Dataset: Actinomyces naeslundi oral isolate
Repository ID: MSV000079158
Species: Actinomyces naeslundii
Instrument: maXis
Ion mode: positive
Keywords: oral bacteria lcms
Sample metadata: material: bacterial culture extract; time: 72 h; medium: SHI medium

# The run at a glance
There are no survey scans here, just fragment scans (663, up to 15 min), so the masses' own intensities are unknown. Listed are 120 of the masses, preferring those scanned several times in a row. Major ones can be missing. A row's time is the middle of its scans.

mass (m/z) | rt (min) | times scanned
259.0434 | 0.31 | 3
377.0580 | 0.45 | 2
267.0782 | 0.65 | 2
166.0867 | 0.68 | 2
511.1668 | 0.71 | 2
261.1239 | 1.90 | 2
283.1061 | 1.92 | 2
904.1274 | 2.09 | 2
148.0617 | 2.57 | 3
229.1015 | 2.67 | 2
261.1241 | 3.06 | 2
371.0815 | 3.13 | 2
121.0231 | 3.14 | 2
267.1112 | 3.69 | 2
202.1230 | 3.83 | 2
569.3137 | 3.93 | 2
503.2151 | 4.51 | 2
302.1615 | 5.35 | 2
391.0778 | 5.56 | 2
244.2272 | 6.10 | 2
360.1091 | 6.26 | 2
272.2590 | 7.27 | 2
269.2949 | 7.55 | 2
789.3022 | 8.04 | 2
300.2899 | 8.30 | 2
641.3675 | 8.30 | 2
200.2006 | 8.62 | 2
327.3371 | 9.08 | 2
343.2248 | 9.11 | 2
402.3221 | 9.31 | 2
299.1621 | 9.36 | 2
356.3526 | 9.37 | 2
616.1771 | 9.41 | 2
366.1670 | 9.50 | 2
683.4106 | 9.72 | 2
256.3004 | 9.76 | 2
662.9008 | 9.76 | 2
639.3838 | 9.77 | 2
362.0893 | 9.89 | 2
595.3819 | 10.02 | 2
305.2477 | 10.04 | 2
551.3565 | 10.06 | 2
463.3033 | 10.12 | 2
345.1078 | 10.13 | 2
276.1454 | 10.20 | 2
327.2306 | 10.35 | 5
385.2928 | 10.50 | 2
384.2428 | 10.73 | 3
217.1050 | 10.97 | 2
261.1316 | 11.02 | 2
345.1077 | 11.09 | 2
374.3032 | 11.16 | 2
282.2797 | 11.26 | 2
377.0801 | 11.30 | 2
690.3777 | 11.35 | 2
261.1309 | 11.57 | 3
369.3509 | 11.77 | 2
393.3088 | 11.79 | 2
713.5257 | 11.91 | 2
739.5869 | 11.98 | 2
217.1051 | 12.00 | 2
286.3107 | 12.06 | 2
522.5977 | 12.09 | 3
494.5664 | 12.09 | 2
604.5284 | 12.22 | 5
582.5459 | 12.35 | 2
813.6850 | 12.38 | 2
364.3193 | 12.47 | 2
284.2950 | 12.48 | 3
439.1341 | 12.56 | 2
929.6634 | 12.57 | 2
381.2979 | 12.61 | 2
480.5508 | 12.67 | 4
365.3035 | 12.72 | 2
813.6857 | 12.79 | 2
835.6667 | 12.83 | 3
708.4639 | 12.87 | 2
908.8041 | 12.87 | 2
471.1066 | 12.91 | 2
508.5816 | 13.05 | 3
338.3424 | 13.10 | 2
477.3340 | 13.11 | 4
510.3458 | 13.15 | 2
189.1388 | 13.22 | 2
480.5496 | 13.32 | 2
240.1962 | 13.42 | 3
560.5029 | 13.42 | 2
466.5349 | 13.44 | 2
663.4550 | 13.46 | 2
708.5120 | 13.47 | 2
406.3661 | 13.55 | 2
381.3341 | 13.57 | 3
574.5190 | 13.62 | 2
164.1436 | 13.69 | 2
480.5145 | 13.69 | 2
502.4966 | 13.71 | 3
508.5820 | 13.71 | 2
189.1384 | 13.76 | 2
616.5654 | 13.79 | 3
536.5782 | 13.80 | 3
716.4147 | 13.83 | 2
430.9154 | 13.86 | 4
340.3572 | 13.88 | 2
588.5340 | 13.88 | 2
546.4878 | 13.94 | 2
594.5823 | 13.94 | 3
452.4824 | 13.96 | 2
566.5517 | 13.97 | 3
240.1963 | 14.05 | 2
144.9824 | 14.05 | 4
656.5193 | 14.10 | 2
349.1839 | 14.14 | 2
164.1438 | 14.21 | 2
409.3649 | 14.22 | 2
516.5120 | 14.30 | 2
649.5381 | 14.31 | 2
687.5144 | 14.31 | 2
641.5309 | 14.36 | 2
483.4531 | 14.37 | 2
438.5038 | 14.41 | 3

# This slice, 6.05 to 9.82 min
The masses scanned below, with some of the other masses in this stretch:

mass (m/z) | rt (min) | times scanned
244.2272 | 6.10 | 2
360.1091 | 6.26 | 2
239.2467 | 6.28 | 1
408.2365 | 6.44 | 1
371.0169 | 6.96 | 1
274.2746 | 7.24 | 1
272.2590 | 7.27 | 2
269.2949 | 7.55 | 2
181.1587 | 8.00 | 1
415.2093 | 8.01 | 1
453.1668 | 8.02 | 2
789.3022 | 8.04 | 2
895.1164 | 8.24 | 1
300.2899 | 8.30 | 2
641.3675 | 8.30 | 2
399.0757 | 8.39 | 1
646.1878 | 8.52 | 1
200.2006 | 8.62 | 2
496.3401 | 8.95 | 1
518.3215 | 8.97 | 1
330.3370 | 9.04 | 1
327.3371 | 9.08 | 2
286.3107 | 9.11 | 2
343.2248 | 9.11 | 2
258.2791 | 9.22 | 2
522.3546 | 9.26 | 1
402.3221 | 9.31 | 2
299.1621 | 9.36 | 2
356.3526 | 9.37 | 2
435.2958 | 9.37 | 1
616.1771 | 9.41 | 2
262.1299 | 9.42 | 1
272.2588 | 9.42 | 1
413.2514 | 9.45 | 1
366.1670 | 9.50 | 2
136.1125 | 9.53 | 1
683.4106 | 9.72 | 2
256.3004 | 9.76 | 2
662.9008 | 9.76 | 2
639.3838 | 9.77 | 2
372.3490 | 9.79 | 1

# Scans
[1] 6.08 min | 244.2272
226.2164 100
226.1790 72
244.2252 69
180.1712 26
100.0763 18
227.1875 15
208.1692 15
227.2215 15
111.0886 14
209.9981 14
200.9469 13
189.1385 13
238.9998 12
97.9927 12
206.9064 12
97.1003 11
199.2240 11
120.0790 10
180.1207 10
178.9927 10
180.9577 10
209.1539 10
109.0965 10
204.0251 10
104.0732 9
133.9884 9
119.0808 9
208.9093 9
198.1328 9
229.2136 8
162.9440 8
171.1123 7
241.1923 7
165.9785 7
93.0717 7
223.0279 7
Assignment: Best ion formula, uncertain: C14H30NO2+. Much of the strong signal is not assigned to this ion.

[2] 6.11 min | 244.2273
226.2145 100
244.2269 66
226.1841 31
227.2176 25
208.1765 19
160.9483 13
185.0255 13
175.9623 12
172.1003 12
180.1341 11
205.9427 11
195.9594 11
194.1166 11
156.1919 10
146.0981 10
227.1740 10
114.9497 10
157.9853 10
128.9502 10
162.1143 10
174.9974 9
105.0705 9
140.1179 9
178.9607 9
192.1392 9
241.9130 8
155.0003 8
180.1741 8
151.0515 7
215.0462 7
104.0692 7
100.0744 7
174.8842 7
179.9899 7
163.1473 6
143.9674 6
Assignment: Best ion formula, uncertain: C14H30NO2+. This scan alone may not settle the call. Much of the strong signal is not assigned to this ion.

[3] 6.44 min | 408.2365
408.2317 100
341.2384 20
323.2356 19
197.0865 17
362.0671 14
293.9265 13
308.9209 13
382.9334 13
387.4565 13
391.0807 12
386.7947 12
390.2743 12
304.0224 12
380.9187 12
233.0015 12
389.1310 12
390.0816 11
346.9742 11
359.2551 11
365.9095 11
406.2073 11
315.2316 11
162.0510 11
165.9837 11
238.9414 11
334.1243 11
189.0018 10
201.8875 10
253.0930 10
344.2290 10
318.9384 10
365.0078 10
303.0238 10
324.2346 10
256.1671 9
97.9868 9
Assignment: Best ion formula, uncertain: C20H35NNaO6+. Another ion of the same compound would help confirm this. Much of the strong signal is not assigned to this ion.

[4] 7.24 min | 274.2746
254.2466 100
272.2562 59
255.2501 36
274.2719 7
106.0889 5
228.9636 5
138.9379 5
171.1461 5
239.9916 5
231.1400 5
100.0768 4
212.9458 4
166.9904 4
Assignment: Best ion formula, uncertain: C16H36NO2+.

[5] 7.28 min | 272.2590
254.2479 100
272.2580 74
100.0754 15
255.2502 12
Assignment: Likely formula C16H33NO2 ([M+H]+, ion C16H34NO2+). This scan alone may not settle the call.
Peaks:
272.2580 = C16H34NO2+ (precursor)
254.2479 = C16H32NO+ (H2O lost)
100.0754 = C5H10NO+

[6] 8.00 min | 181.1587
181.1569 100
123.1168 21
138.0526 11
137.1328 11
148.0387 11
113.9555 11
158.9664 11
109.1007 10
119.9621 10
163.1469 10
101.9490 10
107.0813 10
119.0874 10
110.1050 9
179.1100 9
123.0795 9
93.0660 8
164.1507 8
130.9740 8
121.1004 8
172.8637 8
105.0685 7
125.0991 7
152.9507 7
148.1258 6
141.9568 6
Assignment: Composition C12H21O+; not identified further.

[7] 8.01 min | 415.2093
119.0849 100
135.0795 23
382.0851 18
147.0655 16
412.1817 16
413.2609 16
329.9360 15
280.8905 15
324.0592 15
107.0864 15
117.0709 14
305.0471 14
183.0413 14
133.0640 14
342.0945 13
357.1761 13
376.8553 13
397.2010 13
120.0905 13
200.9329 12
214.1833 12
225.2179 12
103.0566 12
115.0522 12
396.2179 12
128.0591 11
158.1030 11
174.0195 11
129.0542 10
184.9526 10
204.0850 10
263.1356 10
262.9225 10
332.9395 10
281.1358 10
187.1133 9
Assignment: Best ion formula, uncertain: C22H32NaO6+. This scan alone may not settle the call.

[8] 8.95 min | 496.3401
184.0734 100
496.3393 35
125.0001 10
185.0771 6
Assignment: Composition C24H51NO7P+; not identified further. Likely class: Glycerophospholipids.
Peaks:
184.0734 = C5H15NO4P+
125.0001 = C2H6O4P+

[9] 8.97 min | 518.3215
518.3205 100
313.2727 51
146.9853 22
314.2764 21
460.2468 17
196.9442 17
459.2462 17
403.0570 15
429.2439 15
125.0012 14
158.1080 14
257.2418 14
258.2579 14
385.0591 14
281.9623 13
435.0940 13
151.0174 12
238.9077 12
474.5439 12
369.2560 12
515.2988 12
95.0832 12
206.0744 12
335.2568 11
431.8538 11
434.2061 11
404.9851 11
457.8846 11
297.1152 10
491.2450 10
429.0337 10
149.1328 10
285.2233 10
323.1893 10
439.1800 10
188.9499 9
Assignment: Tentatively the lipid LPC 16:0 (C24H50NO7P, [M+Na]+).

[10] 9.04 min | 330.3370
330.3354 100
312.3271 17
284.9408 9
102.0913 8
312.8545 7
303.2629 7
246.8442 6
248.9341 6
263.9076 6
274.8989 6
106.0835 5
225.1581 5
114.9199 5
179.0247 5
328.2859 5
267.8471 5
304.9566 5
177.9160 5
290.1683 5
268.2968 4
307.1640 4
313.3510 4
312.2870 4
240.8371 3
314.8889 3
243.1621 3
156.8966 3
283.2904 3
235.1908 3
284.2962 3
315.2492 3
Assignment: Best ion formula, uncertain: C20H44NO2+.

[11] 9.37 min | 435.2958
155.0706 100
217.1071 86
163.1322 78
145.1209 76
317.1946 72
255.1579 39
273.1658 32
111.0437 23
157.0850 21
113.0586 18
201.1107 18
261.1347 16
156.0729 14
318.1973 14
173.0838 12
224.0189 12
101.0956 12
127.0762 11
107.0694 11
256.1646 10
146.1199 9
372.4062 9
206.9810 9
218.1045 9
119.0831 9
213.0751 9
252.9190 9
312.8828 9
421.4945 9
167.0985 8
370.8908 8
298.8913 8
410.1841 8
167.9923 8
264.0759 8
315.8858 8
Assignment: [M+H]+ of C22H42O8; best candidate, uncertain: Bis[2-(2-butoxyethoxy)ethyl] hexandioate, CCCCOCCOCCOC(=O)CCCCC(=O)OCCOCCOCCCC.
Ranked candidates for C22H42O8 [M+H]+:
Bis[2-(2-butoxyethoxy)ethyl] hexandioate, CCCCOCCOCCOC(=O)CCCCC(=O)OCCOCCOCCCC 64%
bis[2-[2-(2-methylpropoxy)ethoxy]ethyl] hexanedioate, CC(C)COCCOCCOC(=O)CCCCC(=O)OCCOCCOCC(C)C 8%
bis[2-(2-butoxyethoxy)ethyl] 2-propylpropanedioate, CCCCOCCOCCOC(=O)C(CCC)C(=O)OCCOCCOCCCC 4%
bis[2-(2-butoxyethoxy)ethyl] 3-methylpentanedioate, CCCCOCCOCCOC(=O)CC(C)CC(=O)OCCOCCOCCCC 3%
other 21%
Peaks:
317.1946 = C16H29O6+
217.1071 = C10H17O5+
213.0751 = C10H13O5+
201.1107 = C10H17O4+
163.1322 = C8H19O3+
157.0850 = C8H13O3+
145.1209 = C8H17O2+
113.0586 = C6H9O2+
111.0437 = C6H7O2+
107.0694 = C4H11O3+
101.0956 = C6H13O+

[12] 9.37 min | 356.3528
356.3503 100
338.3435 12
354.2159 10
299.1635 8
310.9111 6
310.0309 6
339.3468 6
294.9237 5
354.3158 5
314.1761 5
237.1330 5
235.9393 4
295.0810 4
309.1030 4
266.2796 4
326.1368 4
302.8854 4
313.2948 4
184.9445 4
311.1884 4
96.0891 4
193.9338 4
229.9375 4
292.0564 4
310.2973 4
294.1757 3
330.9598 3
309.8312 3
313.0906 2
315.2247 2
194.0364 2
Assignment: Best ion formula, uncertain: C22H46NO2+.

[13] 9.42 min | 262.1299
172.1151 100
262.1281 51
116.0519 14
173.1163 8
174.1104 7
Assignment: Best ion formula, uncertain: C12H24NOS2+. This scan alone may not settle the call.
Peaks:
262.1281 = C12H24NOS2+ (precursor)
172.1151 = C9H18NS+ (C3H6OS lost)
116.0519 = C5H10NS+

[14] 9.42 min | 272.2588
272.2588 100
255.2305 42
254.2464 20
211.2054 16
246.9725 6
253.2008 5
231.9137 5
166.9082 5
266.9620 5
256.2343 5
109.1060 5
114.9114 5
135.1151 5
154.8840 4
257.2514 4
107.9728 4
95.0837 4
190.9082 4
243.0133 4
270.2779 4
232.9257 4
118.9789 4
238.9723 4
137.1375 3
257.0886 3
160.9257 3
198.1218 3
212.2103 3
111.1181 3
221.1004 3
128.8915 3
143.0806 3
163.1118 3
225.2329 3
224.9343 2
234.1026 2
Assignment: Tentatively Myristoyl Ethanolamide, CCCCCCCCCCCCCC(=O)NCCO or a related isomer (C16H33NO2, [M+H]+).
Ranked candidates for C16H33NO2 [M+H]+:
Myristoyl Ethanolamide, CCCCCCCCCCCCCC(=O)NCCO 31%
other 69%
Peaks:
272.2588 = C16H34NO2+ (precursor)
255.2305 = C16H31O2+ (NH3 lost)
254.2464 = C16H32NO+ (H2O lost)
211.2054 = C14H27O+ (C2H7NO lost)

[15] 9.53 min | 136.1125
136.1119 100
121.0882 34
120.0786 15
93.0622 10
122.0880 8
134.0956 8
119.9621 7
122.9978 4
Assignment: Composition C9H14N+; not identified further.

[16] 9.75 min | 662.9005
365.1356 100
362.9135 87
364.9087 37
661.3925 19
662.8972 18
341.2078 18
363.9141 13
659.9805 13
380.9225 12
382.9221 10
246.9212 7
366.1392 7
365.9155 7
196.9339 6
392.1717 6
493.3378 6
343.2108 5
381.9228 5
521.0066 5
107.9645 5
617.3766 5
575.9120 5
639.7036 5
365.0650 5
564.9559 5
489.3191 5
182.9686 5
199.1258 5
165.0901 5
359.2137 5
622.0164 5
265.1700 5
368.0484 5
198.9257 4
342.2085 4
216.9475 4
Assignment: Likely inorganic or metal-containing ion.

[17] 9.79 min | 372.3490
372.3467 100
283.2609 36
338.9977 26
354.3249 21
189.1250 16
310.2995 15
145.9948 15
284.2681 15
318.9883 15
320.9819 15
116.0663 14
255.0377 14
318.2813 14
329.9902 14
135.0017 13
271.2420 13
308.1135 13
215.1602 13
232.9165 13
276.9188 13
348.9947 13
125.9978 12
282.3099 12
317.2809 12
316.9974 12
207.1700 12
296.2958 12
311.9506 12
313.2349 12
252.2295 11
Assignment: Best ion formula, uncertain: C22H46NO3+. This scan alone may not settle the call. Much of the strong signal is not assigned to this ion.

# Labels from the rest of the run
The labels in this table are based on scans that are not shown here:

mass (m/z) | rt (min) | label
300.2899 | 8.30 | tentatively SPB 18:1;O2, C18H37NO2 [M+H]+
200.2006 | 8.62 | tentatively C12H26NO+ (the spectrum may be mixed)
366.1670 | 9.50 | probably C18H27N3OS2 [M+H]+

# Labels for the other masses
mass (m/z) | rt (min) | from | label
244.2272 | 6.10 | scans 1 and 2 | tentatively C14H30NO2+ (the spectrum may be mixed)
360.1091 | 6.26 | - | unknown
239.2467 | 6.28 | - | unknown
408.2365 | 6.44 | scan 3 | tentatively C20H35NNaO6+ (the spectrum may be mixed)
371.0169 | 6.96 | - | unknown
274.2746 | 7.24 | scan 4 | tentatively C16H36NO2+
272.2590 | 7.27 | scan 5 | probably C16H33NO2 [M+H]+
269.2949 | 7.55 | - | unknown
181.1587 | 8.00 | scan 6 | probably C12H21O+
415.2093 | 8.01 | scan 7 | tentatively C22H32NaO6+
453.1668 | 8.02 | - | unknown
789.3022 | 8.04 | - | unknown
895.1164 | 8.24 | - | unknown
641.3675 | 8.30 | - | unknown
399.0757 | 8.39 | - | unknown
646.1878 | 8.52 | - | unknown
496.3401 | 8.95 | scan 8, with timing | probably [M+H]+ of the molecule that gives 518.3215 (tentatively LPC 16:0)
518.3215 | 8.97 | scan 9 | tentatively LPC 16:0, C24H50NO7P [M+Na]+
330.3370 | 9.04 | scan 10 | tentatively C20H44NO2+
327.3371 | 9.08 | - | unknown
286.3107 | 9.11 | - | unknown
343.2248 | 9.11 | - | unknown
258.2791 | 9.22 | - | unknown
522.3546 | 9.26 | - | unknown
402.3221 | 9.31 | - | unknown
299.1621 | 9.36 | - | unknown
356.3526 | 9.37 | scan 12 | tentatively C22H46NO2+
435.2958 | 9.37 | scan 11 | tentatively Bis[2-(2-butoxyethoxy)ethyl] hexandioate, C22H42O8 [M+H]+, usually a lab contaminant
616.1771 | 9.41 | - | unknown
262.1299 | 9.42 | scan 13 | tentatively C12H24NOS2+
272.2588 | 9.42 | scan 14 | tentatively Myristoyl Ethanolamide or an isomer, C16H33NO2 [M+H]+
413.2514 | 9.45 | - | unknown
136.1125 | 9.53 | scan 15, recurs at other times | probably C9H14N+ (perhaps background, or a peak's tail)
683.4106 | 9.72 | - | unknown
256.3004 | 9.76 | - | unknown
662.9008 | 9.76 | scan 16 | probably an inorganic or metal-containing ion
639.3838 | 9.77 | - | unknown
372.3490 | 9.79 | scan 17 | tentatively C22H46NO3+ (the spectrum may be mixed)

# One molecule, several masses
- At 8.97 min, 2 masses probably come from one molecule, tentatively LPC 16:0 (C24H50NO7P): 518.3215 [M+Na]+ and 496.3401 [M+H]+.